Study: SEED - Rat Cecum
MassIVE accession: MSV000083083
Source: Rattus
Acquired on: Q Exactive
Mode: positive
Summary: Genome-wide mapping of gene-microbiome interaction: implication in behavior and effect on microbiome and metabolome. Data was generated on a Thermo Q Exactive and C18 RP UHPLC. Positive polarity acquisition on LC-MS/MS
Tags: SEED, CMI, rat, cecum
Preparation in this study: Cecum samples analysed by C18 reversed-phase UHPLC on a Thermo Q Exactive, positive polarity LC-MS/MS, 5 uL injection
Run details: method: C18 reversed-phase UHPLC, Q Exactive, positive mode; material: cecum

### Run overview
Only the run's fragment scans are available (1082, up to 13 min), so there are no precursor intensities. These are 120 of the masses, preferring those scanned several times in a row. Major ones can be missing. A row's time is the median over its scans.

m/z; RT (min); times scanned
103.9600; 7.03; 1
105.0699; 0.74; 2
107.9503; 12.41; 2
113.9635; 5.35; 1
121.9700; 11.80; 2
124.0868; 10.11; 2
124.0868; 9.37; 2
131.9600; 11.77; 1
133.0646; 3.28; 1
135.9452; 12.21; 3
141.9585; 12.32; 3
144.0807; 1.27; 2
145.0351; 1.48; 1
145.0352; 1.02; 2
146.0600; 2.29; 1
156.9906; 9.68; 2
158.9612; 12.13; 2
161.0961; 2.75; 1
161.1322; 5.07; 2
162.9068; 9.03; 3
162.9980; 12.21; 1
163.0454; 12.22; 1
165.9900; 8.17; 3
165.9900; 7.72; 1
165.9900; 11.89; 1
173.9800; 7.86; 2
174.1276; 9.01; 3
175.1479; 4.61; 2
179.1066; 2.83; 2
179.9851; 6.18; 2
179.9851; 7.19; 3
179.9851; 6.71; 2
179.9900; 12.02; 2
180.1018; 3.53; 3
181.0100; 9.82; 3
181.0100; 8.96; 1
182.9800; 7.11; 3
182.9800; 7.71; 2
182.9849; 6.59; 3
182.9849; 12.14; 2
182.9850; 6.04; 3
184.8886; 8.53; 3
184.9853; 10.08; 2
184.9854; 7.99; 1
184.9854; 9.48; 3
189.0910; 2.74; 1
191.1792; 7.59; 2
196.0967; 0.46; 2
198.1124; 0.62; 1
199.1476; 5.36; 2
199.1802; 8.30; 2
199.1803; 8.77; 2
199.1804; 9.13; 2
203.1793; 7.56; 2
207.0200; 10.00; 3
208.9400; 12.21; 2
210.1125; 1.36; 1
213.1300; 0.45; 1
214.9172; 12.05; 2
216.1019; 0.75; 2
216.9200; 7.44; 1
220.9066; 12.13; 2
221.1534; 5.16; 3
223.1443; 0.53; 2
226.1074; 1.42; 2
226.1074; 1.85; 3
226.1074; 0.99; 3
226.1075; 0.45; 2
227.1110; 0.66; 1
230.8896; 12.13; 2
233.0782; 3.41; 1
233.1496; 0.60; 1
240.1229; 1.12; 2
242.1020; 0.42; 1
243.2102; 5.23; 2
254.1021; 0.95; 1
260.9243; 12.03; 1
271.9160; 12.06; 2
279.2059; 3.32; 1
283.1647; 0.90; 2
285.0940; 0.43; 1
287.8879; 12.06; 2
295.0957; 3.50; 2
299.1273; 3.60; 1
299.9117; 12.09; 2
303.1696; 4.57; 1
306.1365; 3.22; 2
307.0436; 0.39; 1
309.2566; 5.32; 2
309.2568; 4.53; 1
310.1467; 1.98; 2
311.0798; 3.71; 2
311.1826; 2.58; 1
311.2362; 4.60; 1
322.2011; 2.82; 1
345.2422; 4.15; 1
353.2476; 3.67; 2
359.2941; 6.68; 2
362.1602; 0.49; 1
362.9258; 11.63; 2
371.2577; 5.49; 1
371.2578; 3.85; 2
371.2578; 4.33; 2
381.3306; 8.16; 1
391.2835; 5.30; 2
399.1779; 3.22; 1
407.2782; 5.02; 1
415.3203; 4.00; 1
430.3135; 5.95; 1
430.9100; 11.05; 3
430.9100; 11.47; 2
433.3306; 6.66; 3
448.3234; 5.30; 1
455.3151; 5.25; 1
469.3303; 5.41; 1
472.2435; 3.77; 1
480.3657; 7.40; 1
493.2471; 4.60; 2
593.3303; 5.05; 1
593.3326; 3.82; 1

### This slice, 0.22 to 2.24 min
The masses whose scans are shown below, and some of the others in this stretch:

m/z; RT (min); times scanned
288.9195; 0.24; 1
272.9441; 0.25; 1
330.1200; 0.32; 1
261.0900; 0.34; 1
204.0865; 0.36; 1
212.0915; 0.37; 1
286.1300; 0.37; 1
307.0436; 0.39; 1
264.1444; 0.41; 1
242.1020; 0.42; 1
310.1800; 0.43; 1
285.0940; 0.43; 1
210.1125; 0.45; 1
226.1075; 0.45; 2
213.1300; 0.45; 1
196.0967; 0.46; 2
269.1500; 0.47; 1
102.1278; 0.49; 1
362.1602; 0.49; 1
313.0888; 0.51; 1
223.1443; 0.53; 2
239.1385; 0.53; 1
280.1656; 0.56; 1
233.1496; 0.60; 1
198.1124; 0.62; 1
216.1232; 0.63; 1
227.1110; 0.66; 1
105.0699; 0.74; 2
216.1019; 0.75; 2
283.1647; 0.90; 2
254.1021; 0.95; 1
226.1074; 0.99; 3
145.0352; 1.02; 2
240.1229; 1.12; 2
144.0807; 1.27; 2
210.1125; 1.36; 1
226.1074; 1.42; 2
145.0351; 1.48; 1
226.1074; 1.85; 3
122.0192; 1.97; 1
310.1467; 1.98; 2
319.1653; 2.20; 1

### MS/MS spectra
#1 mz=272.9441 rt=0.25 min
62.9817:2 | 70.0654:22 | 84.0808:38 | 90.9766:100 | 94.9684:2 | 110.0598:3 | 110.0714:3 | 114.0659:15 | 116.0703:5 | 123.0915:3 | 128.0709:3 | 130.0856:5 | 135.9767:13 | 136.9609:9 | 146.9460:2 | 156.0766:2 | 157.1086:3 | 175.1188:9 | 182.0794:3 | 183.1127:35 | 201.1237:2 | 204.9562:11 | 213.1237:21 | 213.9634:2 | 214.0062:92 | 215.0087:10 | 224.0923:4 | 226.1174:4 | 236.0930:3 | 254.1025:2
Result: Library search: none. No formula scored well. Small ions: 70.0654 C4H8N+.

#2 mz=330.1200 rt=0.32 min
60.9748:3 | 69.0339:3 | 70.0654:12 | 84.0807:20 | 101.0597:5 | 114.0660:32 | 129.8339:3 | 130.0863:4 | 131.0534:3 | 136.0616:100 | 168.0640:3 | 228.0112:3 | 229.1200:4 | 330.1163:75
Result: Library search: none. Formula candidates: C15H16N5O4+, score 0.10. Small ions: 136.0616 C5H6N5+, 114.0660 C4H8N3O+, 101.0597 C5H9O2+, 84.0807 C5H10N+, 70.0654 C4H8N+.

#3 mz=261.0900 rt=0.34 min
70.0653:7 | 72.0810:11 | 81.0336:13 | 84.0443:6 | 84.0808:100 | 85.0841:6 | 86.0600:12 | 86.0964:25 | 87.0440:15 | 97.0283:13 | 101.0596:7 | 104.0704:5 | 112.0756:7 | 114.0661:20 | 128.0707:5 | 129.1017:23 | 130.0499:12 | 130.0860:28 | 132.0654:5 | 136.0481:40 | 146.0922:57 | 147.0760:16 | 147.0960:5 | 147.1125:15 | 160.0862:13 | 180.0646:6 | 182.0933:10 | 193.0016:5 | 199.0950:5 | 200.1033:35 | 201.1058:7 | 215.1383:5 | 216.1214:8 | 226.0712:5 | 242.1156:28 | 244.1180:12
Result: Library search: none. No formula scored well. Small ions: 147.1125 C6H15N2O2+, 147.0760 C5H11N2O3+, 132.0654 C5H10NO3+, 130.0860 C6H12NO2+, 130.0499 C5H8NO3+, 129.1017 C6H13N2O+, 128.0707 C6H10NO2+, 112.0756 C6H10NO+, 101.0596 C5H9O2+, 97.0283 C5H5O2+, 87.0440 C4H7O2+, 86.0964 C5H12N+, 86.0600 C4H8NO+, 84.0808 C5H10N+, 84.0443 C4H6NO+, 81.0336 C5H5O+, 72.0810 C4H10N+, 70.0653 C4H8N+.

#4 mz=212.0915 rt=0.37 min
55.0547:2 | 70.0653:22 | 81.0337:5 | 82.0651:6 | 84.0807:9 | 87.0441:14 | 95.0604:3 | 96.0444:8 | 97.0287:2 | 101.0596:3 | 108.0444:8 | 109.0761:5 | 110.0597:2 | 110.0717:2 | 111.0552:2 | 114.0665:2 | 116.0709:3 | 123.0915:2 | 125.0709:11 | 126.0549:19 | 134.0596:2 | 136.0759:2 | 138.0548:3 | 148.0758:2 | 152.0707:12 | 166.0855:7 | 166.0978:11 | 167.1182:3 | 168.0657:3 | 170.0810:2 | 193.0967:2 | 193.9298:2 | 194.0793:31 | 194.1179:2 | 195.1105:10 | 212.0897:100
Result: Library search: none. No formula scored well. Precursor loses CH2O2 to 166.0855, C2H4O2 to 152.0707. Small ions: 170.0810 C8H12NO3+, 168.0657 C8H10NO3+, 166.0978 C8H12N3O+, 152.0707 C8H10NO2+, 138.0548 C7H8NO2+, 136.0759 C8H10NO+, 126.0549 C6H8NO2+, 116.0709 C5H10NO2+, 110.0597 C6H8NO+, 109.0761 C6H9N2+, 108.0444 C6H6NO+, 101.0596 C5H9O2+, 97.0287 C5H5O2+, 96.0444 C5H6NO+, 95.0604 C5H7N2+, 87.0441 C4H7O2+, 84.0807 C5H10N+, 82.0651 C5H8N+, 81.0337 C5H5O+, 70.0653 C4H8N+, 55.0547 C4H7+.

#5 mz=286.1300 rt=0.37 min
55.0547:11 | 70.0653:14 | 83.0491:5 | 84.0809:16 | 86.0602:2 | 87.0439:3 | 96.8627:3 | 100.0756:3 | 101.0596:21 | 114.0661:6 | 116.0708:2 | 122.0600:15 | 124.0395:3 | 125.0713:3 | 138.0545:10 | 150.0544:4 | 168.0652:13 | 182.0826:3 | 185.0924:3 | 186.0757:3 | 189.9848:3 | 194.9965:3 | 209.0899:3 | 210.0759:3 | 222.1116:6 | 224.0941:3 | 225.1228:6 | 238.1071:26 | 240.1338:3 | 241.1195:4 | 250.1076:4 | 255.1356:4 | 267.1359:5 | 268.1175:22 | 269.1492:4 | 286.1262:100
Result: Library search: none. No formula scored well. Small ions: 168.0652 C8H10NO3+, 150.0544 C8H8NO2+, 138.0545 C7H8NO2+, 125.0713 C6H9N2O+, 124.0395 C6H6NO2+, 122.0600 C7H8NO+, 116.0708 C5H10NO2+, 114.0661 C4H8N3O+, 101.0596 C5H9O2+, 100.0756 C5H10NO+, 87.0439 C4H7O2+, 86.0602 C4H8NO+, 84.0809 C5H10N+, 83.0491 C5H7O+, 70.0653 C4H8N+.

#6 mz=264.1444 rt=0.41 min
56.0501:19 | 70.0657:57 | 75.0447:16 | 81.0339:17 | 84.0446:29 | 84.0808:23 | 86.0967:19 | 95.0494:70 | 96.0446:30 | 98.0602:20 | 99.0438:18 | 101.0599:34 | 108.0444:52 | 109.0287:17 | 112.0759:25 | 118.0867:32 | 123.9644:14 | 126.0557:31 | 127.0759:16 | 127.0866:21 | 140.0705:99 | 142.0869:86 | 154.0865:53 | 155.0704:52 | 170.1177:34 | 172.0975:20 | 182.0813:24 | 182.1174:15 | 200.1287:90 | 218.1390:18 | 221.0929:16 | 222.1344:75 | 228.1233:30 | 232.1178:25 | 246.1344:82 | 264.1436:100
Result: Ion formula probably C11H22NO6+.
Annotated peaks: 264.1436 precursor; 232.1178 C10H18NO5+ (CH4O lost); 228.1233 C11H18NO4+ (2 H2O lost); 222.1344 C9H20NO5+ (C2H2O lost); 218.1390 C10H20NO4+ (CH2O2 lost); 200.1287 C10H18NO3+ (CH2O2 + H2O lost); 182.1174 C10H16NO2+; 182.0813 C9H12NO3+; 172.0975 C8H14NO3+ (C3H8O3 lost); 170.1177 C9H16NO2+ (C2H6O4 lost); 155.0704 C8H11O3+; 154.0865 C8H12NO2+; 142.0869 C7H12NO2+; 140.0705 C7H10NO2+; 127.0759 C7H11O2+; 126.0557 C6H8NO2+; 118.0867 C5H12NO2+; 112.0759 C6H10NO+; 109.0287 C6H5O2+; 108.0444 C6H6NO+; 101.0599 C5H9O2+; 99.0438 C5H7O2+; 98.0602 C5H8NO+; 96.0446 C5H6NO+; 95.0494 C6H7O+; 86.0967 C5H12N+; 84.0808 C5H10N+; 84.0446 C4H6NO+; 81.0339 C5H5O+; 75.0447 C3H7O2+; 70.0657 C4H8N+; 56.0501 C3H6N+

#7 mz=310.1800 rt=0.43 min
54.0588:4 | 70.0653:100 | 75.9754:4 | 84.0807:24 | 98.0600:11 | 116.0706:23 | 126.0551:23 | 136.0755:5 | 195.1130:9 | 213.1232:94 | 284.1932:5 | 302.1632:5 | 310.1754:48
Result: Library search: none. No formula scored well. Small ions: 136.0755 C8H10NO+, 126.0551 C6H8NO2+, 116.0706 C5H10NO2+, 98.0600 C5H8NO+, 84.0807 C5H10N+, 70.0653 C4H8N+.

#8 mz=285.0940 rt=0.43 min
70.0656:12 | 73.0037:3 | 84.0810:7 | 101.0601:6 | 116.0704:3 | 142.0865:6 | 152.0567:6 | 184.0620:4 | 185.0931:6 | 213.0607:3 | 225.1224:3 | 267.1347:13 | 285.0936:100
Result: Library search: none. No formula scored well. Small ions: 116.0704 C5H10NO2+, 101.0601 C5H9O2+, 84.0810 C5H10N+, 70.0656 C4H8N+.

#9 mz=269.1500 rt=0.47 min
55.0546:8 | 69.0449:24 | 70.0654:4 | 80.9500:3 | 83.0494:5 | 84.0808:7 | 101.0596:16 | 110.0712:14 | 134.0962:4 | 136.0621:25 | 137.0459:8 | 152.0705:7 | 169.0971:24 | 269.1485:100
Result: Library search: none. No formula scored well. Small ions: 169.0971 C8H13N2O2+, 152.0705 C8H10NO2+, 136.0621 C5H6N5+, 134.0962 C9H12N+, 110.0712 C5H8N3+, 101.0596 C5H9O2+, 84.0808 C5H10N+, 83.0494 C5H7O+, 70.0654 C4H8N+, 69.0449 C3H5N2+, 55.0546 C4H7+.

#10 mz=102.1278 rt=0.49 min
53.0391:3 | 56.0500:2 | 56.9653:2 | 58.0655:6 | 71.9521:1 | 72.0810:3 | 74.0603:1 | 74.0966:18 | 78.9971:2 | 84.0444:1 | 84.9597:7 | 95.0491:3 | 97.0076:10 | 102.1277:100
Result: Likely Triethylamine, CCN(CC)CC (C6H15N, [M+H]+).
Annotated peaks: 102.1277 precursor; 74.0966 C4H12N+ (C2H4 lost); 72.0810 C4H10N+ (C2H6 lost); 58.0655 C3H8N+ (C3H8 lost)
Structure candidates for C6H15N [M+H]+, most likely first: Triethylamine, CCN(CC)CC 80%; something else 20%

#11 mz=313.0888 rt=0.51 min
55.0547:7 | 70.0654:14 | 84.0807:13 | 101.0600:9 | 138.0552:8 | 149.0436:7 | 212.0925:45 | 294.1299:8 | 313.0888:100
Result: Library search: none. No formula scored well. Small ions: 101.0600 C5H9O2+, 84.0807 C5H10N+, 70.0654 C4H8N+, 55.0547 C4H7+.

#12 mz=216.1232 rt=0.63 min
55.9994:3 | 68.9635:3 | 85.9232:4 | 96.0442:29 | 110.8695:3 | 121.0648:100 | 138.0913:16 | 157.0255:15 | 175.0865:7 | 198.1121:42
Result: C10H18NO4+; most likely C10H17NO4 as [M+H]+. No structure assigned.
Annotated peaks: 198.1121 C10H16NO3+ (H2O lost); 138.0913 C8H12NO+ (C2H6O3 lost); 121.0648 C8H9O+; 96.0442 C5H6NO+

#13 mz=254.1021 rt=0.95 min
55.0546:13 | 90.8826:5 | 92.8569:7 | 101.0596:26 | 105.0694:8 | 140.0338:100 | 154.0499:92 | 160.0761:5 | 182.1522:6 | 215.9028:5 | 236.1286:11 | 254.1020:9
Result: C12H16NO5+; most likely C12H15NO5 as [M+H]+. No structure assigned.
Annotated peaks: 254.1020 precursor; 160.0761 C10H10NO+ (C2H6O4 lost); 154.0499 C7H8NO3+; 140.0338 C6H6NO3+; 105.0694 C8H9+; 101.0596 C5H9O2+; 55.0546 C4H7+

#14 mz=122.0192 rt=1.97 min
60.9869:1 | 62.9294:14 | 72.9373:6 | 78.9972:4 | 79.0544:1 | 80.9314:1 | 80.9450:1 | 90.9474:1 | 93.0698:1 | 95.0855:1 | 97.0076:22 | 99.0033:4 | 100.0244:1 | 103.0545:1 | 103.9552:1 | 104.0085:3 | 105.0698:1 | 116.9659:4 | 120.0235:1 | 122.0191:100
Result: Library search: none. No formula scored well. Precursor loses H2O to 104.0085.

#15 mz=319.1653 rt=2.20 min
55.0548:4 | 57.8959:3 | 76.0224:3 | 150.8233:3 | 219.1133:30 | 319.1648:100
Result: Ion formula probably C17H23N2O4+. This scan alone may not settle the call.
Annotated peaks: 319.1648 precursor; 219.1133 C12H15N2O2+; 55.0548 C4H7+

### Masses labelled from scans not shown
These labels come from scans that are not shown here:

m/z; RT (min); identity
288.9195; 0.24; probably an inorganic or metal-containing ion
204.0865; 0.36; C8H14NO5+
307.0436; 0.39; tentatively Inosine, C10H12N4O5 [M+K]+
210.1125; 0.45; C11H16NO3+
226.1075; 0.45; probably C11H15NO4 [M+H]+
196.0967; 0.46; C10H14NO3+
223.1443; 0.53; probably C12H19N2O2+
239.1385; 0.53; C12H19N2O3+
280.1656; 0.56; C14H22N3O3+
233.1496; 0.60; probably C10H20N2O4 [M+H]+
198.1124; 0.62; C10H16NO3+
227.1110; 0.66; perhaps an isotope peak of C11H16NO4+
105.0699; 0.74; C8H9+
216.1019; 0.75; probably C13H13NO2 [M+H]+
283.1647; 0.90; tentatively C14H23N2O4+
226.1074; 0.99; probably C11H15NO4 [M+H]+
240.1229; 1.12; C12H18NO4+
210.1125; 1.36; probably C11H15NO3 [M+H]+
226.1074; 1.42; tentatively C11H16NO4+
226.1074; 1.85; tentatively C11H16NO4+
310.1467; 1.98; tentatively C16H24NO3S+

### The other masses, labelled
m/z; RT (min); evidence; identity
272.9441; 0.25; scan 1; no label
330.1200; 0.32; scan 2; no label
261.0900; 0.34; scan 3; no label
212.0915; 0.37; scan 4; no label
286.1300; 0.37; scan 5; no label
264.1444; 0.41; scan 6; tentatively C11H22NO6+
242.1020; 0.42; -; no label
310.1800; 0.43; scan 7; no label
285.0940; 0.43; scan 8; no label
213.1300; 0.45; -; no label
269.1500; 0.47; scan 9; no label
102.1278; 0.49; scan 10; likely Triethylamine, C6H15N [M+H]+, usually a lab contaminant
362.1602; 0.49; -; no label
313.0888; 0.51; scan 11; no label
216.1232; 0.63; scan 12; probably C10H17NO4 [M+H]+
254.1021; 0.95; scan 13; probably C12H15NO5 [M+H]+
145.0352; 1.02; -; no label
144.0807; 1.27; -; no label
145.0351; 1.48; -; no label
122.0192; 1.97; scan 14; no label
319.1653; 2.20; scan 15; tentatively C17H23N2O4+